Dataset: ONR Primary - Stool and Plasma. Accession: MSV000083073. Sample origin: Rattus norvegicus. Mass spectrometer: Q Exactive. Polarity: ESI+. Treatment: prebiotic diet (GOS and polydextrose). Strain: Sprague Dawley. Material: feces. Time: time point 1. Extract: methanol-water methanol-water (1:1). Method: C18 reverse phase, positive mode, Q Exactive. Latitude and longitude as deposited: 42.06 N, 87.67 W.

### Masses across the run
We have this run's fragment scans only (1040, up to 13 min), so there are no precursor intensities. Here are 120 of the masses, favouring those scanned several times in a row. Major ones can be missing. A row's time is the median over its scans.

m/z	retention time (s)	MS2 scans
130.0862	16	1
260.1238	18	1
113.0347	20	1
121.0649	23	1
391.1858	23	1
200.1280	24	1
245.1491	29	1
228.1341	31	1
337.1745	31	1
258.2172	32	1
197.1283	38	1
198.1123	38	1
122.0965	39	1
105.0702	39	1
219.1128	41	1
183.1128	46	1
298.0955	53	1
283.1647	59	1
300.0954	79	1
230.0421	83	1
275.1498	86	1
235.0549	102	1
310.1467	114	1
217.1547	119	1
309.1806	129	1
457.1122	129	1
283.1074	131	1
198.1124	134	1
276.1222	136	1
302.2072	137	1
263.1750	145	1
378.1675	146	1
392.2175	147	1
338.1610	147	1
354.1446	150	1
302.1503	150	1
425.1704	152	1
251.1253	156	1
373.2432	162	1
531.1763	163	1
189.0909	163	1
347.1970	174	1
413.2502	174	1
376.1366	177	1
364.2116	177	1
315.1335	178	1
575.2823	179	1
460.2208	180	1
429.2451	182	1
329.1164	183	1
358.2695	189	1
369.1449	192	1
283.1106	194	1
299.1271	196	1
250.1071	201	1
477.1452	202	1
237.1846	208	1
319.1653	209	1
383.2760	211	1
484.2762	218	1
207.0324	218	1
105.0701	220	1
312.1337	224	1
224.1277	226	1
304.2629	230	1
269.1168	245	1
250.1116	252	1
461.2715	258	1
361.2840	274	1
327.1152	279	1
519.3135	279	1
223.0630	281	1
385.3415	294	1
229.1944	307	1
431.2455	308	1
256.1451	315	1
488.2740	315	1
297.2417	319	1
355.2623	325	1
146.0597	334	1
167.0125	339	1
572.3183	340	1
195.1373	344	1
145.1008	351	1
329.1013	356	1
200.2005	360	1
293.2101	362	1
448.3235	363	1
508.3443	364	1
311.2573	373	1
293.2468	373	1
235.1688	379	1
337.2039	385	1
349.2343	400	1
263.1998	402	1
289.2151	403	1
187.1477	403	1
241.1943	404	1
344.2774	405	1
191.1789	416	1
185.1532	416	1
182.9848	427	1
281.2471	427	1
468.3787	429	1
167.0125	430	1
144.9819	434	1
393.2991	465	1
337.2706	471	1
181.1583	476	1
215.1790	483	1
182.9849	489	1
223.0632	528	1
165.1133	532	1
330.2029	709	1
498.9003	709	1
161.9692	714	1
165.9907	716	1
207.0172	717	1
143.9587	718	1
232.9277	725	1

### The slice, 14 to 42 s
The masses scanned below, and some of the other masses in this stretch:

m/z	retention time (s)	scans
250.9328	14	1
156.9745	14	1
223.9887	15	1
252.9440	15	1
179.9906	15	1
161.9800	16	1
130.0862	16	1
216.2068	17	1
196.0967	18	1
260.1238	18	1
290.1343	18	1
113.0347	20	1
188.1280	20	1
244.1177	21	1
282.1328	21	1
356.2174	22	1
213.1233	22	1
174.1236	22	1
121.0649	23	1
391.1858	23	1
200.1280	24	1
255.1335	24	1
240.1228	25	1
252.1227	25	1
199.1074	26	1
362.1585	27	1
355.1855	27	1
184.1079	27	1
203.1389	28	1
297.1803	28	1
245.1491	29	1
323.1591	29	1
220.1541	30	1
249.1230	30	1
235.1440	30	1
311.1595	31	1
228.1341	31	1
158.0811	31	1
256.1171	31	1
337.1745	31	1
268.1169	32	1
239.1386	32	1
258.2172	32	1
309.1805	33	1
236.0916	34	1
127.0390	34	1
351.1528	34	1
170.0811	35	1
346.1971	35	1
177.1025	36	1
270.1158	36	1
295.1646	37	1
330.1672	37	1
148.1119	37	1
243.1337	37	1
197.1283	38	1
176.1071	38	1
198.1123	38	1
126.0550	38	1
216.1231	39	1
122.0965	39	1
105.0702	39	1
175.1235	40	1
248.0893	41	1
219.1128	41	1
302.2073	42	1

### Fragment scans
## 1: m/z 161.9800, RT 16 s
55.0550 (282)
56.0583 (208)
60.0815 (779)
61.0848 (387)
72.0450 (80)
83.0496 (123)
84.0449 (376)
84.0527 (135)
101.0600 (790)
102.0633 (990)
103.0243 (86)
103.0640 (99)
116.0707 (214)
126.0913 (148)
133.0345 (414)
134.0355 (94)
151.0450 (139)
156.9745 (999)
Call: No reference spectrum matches. No confident formula.

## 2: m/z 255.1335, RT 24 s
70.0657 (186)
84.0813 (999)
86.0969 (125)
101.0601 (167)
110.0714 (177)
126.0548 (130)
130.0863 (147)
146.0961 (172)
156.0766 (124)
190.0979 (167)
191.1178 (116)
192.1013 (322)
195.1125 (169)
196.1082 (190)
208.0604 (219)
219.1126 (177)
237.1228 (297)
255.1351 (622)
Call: The ion is C12H19N2O4+. Class: Carboxylic acids and derivatives.

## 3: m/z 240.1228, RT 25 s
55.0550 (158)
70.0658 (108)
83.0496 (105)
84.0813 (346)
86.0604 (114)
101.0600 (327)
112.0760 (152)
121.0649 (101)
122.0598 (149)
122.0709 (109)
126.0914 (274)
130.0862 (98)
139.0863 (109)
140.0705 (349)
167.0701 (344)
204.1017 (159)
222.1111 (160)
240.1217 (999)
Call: Fragment formulas: 204.1017 C12H14NO2+, 167.0701 C9H11O3+, 140.0705 C7H10NO2+, 126.0914 C7H12NO+, 101.0600 C5H9O2+, 84.0813 C5H10N+. The ion is C12H18NO4+.
Chance of each structure for C12H17NO4 [M+H]+: 0.14 O=C(O)C1(NCc2ccc(CO)o2)CCCC1; 0.86 none of these

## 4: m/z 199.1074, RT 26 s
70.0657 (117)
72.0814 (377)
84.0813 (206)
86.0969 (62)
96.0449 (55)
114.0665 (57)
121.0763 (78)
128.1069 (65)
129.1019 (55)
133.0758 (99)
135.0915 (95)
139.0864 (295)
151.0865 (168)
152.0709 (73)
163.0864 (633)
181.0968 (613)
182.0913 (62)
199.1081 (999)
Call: Fragments: 181.0968 C9H13N2O2+, 163.0864 C9H11N2O+, 151.0865 C8H11N2O+, 139.0864 C7H11N2O+, 84.0813 C5H10N+, 72.0814 C4H10N+. C9H15N2O3+; most likely C9H14N2O3 as [M+H]+. No structure assigned.
Chance of each structure for C9H14N2O3 [M+H]+: 0.23 2-Methyl-3-(2',3',4'-trihydroxybutyl)pyrazine, Cc1nccnc1CC(O)C(O)CO; 0.77 none of these

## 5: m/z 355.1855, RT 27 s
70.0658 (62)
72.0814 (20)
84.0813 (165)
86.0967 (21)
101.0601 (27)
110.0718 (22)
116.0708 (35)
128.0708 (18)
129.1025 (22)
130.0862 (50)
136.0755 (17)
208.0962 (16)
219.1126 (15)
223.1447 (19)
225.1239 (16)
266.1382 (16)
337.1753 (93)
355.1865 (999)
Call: C17H27N2O6+; most likely C17H26N2O6 as [M+H]+. No structure assigned. Class: Carboxylic acids and derivatives.

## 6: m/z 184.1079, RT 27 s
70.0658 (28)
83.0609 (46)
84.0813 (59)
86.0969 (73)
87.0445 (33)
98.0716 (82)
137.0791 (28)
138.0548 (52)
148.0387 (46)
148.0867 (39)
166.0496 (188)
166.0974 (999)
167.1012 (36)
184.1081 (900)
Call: C8H14N3O2+; most likely C8H13N3O2 as [M+H]+. No structure assigned.

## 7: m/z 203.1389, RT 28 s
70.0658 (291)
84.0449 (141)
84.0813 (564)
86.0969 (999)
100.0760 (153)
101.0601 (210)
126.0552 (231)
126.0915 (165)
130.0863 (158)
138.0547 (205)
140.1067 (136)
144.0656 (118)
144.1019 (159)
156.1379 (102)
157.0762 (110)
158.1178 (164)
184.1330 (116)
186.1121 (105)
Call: Peaks explained: 86.0969 C5H12N+, 84.0813 C5H10N+. The ion is C9H19N2O3+. Class: Carboxylic acids and derivatives.

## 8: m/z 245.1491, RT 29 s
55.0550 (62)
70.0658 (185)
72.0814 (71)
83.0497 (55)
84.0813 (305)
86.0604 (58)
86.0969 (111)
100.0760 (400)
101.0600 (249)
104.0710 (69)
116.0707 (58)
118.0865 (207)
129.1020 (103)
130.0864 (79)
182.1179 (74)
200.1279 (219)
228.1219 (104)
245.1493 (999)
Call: Fragments: 200.1279 C10H18NO3+, 118.0865 C5H12NO2+, 101.0600 C5H9O2+, 100.0760 C5H10NO+, 84.0813 C5H10N+, 70.0658 C4H8N+. The ion is C11H21N2O4+.

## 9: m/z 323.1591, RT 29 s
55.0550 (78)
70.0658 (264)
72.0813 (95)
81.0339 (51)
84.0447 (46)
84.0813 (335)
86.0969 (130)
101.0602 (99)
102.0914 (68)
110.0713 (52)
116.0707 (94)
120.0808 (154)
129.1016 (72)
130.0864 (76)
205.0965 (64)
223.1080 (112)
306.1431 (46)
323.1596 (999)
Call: Best ion formula, uncertain: C16H23N2O5+. Another ion of the same compound would help confirm this.

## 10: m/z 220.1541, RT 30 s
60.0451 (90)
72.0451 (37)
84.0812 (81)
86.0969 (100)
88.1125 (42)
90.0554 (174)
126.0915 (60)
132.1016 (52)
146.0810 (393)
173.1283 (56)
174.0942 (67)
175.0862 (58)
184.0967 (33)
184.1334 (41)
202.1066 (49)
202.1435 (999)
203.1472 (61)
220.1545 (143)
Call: C10H22NO4+; most likely C10H21NO4 as [M+H]+. No structure assigned.
Chance of each structure for C10H21NO4 [M+H]+: 0.11 Miglustat, CCCCN1CC(O)C(O)C(O)C1CO; 0.89 none of these

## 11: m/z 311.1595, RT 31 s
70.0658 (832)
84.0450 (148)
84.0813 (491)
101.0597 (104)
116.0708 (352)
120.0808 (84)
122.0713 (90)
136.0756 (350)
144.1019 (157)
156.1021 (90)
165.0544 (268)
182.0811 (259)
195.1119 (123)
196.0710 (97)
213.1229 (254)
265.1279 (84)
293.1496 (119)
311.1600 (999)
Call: C15H23N2O5+; most likely C15H22N2O5 as [M+H]+. No structure assigned.
Chance of each structure for C15H22N2O5 [M+H]+: 0.11 NCCCCC(NC(Cc1ccc(O)cc1)C(=O)O)C(=O)O; 0.89 none of these

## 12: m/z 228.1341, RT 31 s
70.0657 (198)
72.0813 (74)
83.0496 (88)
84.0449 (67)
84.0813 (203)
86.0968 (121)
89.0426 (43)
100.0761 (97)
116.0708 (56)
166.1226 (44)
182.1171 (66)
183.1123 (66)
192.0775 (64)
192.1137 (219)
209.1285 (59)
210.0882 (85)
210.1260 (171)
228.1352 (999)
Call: Best ion formula, uncertain: C10H18N3O3+. Another ion of the same compound would help confirm this.

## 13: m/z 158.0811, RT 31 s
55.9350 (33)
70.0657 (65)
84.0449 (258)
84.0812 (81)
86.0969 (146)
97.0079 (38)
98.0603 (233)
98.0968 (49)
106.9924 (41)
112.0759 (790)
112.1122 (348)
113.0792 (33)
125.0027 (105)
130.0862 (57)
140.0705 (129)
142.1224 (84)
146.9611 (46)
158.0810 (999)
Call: The ion is C7H12NO3+. Class: Carboxylic acids and derivatives.
Chance of each structure: 0.10 2-(ethylamino)pentanedioic acid, CCNC(CCC(=O)O)C(=O)O as [M+H-H2O]+; 0.06 1-ethyl-5-oxopyrrolidine-2-carboxylic acid, CCN1C(=O)CCC1C(=O)O as [M+H]+; 0.84 none of these

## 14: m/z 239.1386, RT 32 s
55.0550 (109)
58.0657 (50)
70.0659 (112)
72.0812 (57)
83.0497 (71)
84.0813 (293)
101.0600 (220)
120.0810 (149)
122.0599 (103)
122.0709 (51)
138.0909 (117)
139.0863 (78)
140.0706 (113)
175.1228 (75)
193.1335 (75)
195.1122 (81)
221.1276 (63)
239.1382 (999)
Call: The ion is C12H19N2O3+.

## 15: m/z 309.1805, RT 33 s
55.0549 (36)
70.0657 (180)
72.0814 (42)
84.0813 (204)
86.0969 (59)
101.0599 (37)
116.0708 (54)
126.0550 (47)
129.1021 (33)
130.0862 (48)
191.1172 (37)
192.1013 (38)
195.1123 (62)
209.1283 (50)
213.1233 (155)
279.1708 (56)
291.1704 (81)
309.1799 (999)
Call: The ion is C16H25N2O4+.

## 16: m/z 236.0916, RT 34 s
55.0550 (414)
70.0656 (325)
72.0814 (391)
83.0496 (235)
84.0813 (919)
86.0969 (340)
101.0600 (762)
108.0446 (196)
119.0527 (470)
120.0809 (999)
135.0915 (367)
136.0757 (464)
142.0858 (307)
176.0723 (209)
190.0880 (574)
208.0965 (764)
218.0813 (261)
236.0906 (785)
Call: Best ion formula, uncertain: C12H14NO4+.

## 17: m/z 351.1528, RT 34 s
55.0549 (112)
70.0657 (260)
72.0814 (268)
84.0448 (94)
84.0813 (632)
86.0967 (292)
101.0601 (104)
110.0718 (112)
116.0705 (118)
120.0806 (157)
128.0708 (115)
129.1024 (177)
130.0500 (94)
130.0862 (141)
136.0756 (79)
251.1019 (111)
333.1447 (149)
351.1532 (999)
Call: The ion is C15H24N2NaO6+. Another ion of the same compound would help confirm this.

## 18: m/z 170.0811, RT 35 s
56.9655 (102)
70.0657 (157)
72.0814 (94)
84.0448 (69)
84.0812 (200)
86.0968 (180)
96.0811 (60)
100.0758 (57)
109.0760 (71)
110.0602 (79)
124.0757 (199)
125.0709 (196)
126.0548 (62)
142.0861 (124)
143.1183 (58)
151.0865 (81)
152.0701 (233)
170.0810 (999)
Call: The ion is C8H12NO3+.

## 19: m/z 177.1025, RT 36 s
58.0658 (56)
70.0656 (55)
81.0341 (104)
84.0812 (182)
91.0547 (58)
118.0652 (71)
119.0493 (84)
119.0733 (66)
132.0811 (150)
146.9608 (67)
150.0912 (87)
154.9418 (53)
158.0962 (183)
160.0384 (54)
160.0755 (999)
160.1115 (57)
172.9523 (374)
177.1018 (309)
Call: Best ion formula, uncertain: C10H13N2O+.

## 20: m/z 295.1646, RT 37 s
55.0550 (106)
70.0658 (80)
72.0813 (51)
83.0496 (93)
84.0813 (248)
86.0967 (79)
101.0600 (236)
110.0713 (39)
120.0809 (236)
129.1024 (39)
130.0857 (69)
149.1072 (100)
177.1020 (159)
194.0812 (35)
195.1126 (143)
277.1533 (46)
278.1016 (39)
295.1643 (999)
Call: Assigned product ions: 120.0809 C8H10N+, 101.0600 C5H9O2+, 84.0813 C5H10N+. Best ion formula, uncertain: C15H23N2O4+.

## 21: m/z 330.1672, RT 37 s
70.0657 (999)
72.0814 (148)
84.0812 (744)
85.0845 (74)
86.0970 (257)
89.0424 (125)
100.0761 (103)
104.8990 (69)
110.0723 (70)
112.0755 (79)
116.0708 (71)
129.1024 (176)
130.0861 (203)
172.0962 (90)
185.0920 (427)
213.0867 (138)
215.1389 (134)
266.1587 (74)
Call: C14H24N3O6+; most likely C14H23N3O6 as [M+H]+. No structure assigned.

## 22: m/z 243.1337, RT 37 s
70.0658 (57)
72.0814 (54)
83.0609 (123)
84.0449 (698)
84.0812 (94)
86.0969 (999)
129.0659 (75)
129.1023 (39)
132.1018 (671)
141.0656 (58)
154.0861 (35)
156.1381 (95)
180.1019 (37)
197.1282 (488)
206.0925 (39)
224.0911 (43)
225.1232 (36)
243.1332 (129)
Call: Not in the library, but it fragments like Pyroglutamylvaline (CC(C)C(NC(=O)C1CCC(=O)N1)C(=O)O) offset by +14.0157 = +CH2. So [M+H]+ of C11H18N2O4. Treat the relationship as a lead only.

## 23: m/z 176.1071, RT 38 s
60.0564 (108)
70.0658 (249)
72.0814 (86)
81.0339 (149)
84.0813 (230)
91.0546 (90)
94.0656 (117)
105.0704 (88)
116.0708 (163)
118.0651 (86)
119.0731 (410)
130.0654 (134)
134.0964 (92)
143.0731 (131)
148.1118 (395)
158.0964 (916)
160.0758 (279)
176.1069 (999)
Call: The ion is C11H14NO+.

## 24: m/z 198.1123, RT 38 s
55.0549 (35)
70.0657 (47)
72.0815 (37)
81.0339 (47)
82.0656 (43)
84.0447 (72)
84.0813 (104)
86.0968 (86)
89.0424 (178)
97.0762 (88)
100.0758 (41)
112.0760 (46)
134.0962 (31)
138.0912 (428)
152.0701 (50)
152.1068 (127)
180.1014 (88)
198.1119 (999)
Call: Assigned product ions: 152.1068 C9H14NO+, 138.0912 C8H12NO+, 84.0813 C5H10N+. The ion is C10H16NO3+.

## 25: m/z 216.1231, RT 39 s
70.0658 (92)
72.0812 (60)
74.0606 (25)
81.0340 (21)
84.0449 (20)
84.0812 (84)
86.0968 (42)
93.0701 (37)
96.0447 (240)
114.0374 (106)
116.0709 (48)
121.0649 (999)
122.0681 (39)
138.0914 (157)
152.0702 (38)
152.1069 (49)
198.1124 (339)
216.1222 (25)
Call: Assigned ions: 198.1124 C10H16NO3+, 121.0649 C8H9O+. C10H18NO4+; most likely C10H17NO4 as [M+H]+. No structure assigned.

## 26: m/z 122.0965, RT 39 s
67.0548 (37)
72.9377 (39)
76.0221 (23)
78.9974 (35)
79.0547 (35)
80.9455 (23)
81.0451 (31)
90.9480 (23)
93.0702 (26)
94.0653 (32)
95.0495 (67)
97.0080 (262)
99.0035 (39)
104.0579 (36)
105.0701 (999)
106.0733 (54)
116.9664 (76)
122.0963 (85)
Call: The ion is C8H12N+. Class: Benzene and substituted derivatives.

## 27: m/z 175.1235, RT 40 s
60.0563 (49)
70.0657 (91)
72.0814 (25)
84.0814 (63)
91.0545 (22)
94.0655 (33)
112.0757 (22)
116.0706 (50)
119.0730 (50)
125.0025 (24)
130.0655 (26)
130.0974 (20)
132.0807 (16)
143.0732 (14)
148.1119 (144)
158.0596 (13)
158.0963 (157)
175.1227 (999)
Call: The ion is C11H15N2+.

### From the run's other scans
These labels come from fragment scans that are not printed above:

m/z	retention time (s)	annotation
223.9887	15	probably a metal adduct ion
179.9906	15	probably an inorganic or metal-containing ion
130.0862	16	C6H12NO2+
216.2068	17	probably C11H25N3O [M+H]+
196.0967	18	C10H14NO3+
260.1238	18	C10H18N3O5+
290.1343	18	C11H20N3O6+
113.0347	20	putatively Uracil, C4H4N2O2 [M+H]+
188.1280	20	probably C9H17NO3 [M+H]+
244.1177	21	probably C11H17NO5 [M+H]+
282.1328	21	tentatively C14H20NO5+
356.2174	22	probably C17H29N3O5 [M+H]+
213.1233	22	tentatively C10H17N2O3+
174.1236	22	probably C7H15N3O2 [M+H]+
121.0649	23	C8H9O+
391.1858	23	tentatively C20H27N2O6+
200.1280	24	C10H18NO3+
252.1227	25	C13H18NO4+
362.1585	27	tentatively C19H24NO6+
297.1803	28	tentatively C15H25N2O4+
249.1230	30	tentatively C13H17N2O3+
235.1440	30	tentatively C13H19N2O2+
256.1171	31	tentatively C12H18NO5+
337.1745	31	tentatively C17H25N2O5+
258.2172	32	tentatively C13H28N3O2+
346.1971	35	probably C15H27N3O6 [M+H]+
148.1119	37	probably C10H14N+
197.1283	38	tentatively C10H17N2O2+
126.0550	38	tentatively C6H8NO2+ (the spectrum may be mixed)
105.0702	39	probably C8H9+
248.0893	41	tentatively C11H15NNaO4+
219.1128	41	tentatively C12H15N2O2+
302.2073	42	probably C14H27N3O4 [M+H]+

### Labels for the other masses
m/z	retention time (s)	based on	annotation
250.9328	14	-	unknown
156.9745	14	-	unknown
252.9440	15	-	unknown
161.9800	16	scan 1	unknown
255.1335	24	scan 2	C12H19N2O4+
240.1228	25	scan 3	C12H18NO4+
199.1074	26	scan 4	probably C9H14N2O3 [M+H]+
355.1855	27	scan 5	probably C17H26N2O6 [M+H]+
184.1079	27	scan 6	probably C8H13N3O2 [M+H]+
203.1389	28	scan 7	C9H19N2O3+
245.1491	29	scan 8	C11H21N2O4+
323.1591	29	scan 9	tentatively C16H23N2O5+
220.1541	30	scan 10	probably C10H21NO4 [M+H]+
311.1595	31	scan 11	probably C15H22N2O5 [M+H]+
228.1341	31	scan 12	tentatively C10H18N3O3+
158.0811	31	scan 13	C7H12NO3+
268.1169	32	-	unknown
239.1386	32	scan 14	C12H19N2O3+
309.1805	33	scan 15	C16H25N2O4+
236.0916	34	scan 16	tentatively C12H14NO4+
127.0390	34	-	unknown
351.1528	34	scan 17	probably C15H24N2NaO6+
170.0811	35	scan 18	C8H12NO3+
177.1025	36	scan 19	tentatively C10H13N2O+
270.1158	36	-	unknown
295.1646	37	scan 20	tentatively C15H23N2O4+
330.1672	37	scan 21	probably C14H23N3O6 [M+H]+
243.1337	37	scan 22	probably C11H18N2O4 [M+H]+
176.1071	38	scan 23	C11H14NO+
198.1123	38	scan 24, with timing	probably [M+H-H2O]+ of the molecule that gives 216.1231 (C10H17NO4)
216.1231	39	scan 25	probably C10H17NO4 [M+H]+
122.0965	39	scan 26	C8H12N+
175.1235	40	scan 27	C11H15N2+

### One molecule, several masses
- At 39 s, 2 masses probably come from one molecule, C10H17NO4: 216.1231 [M+H]+ and 198.1123 [M+H-H2O]+.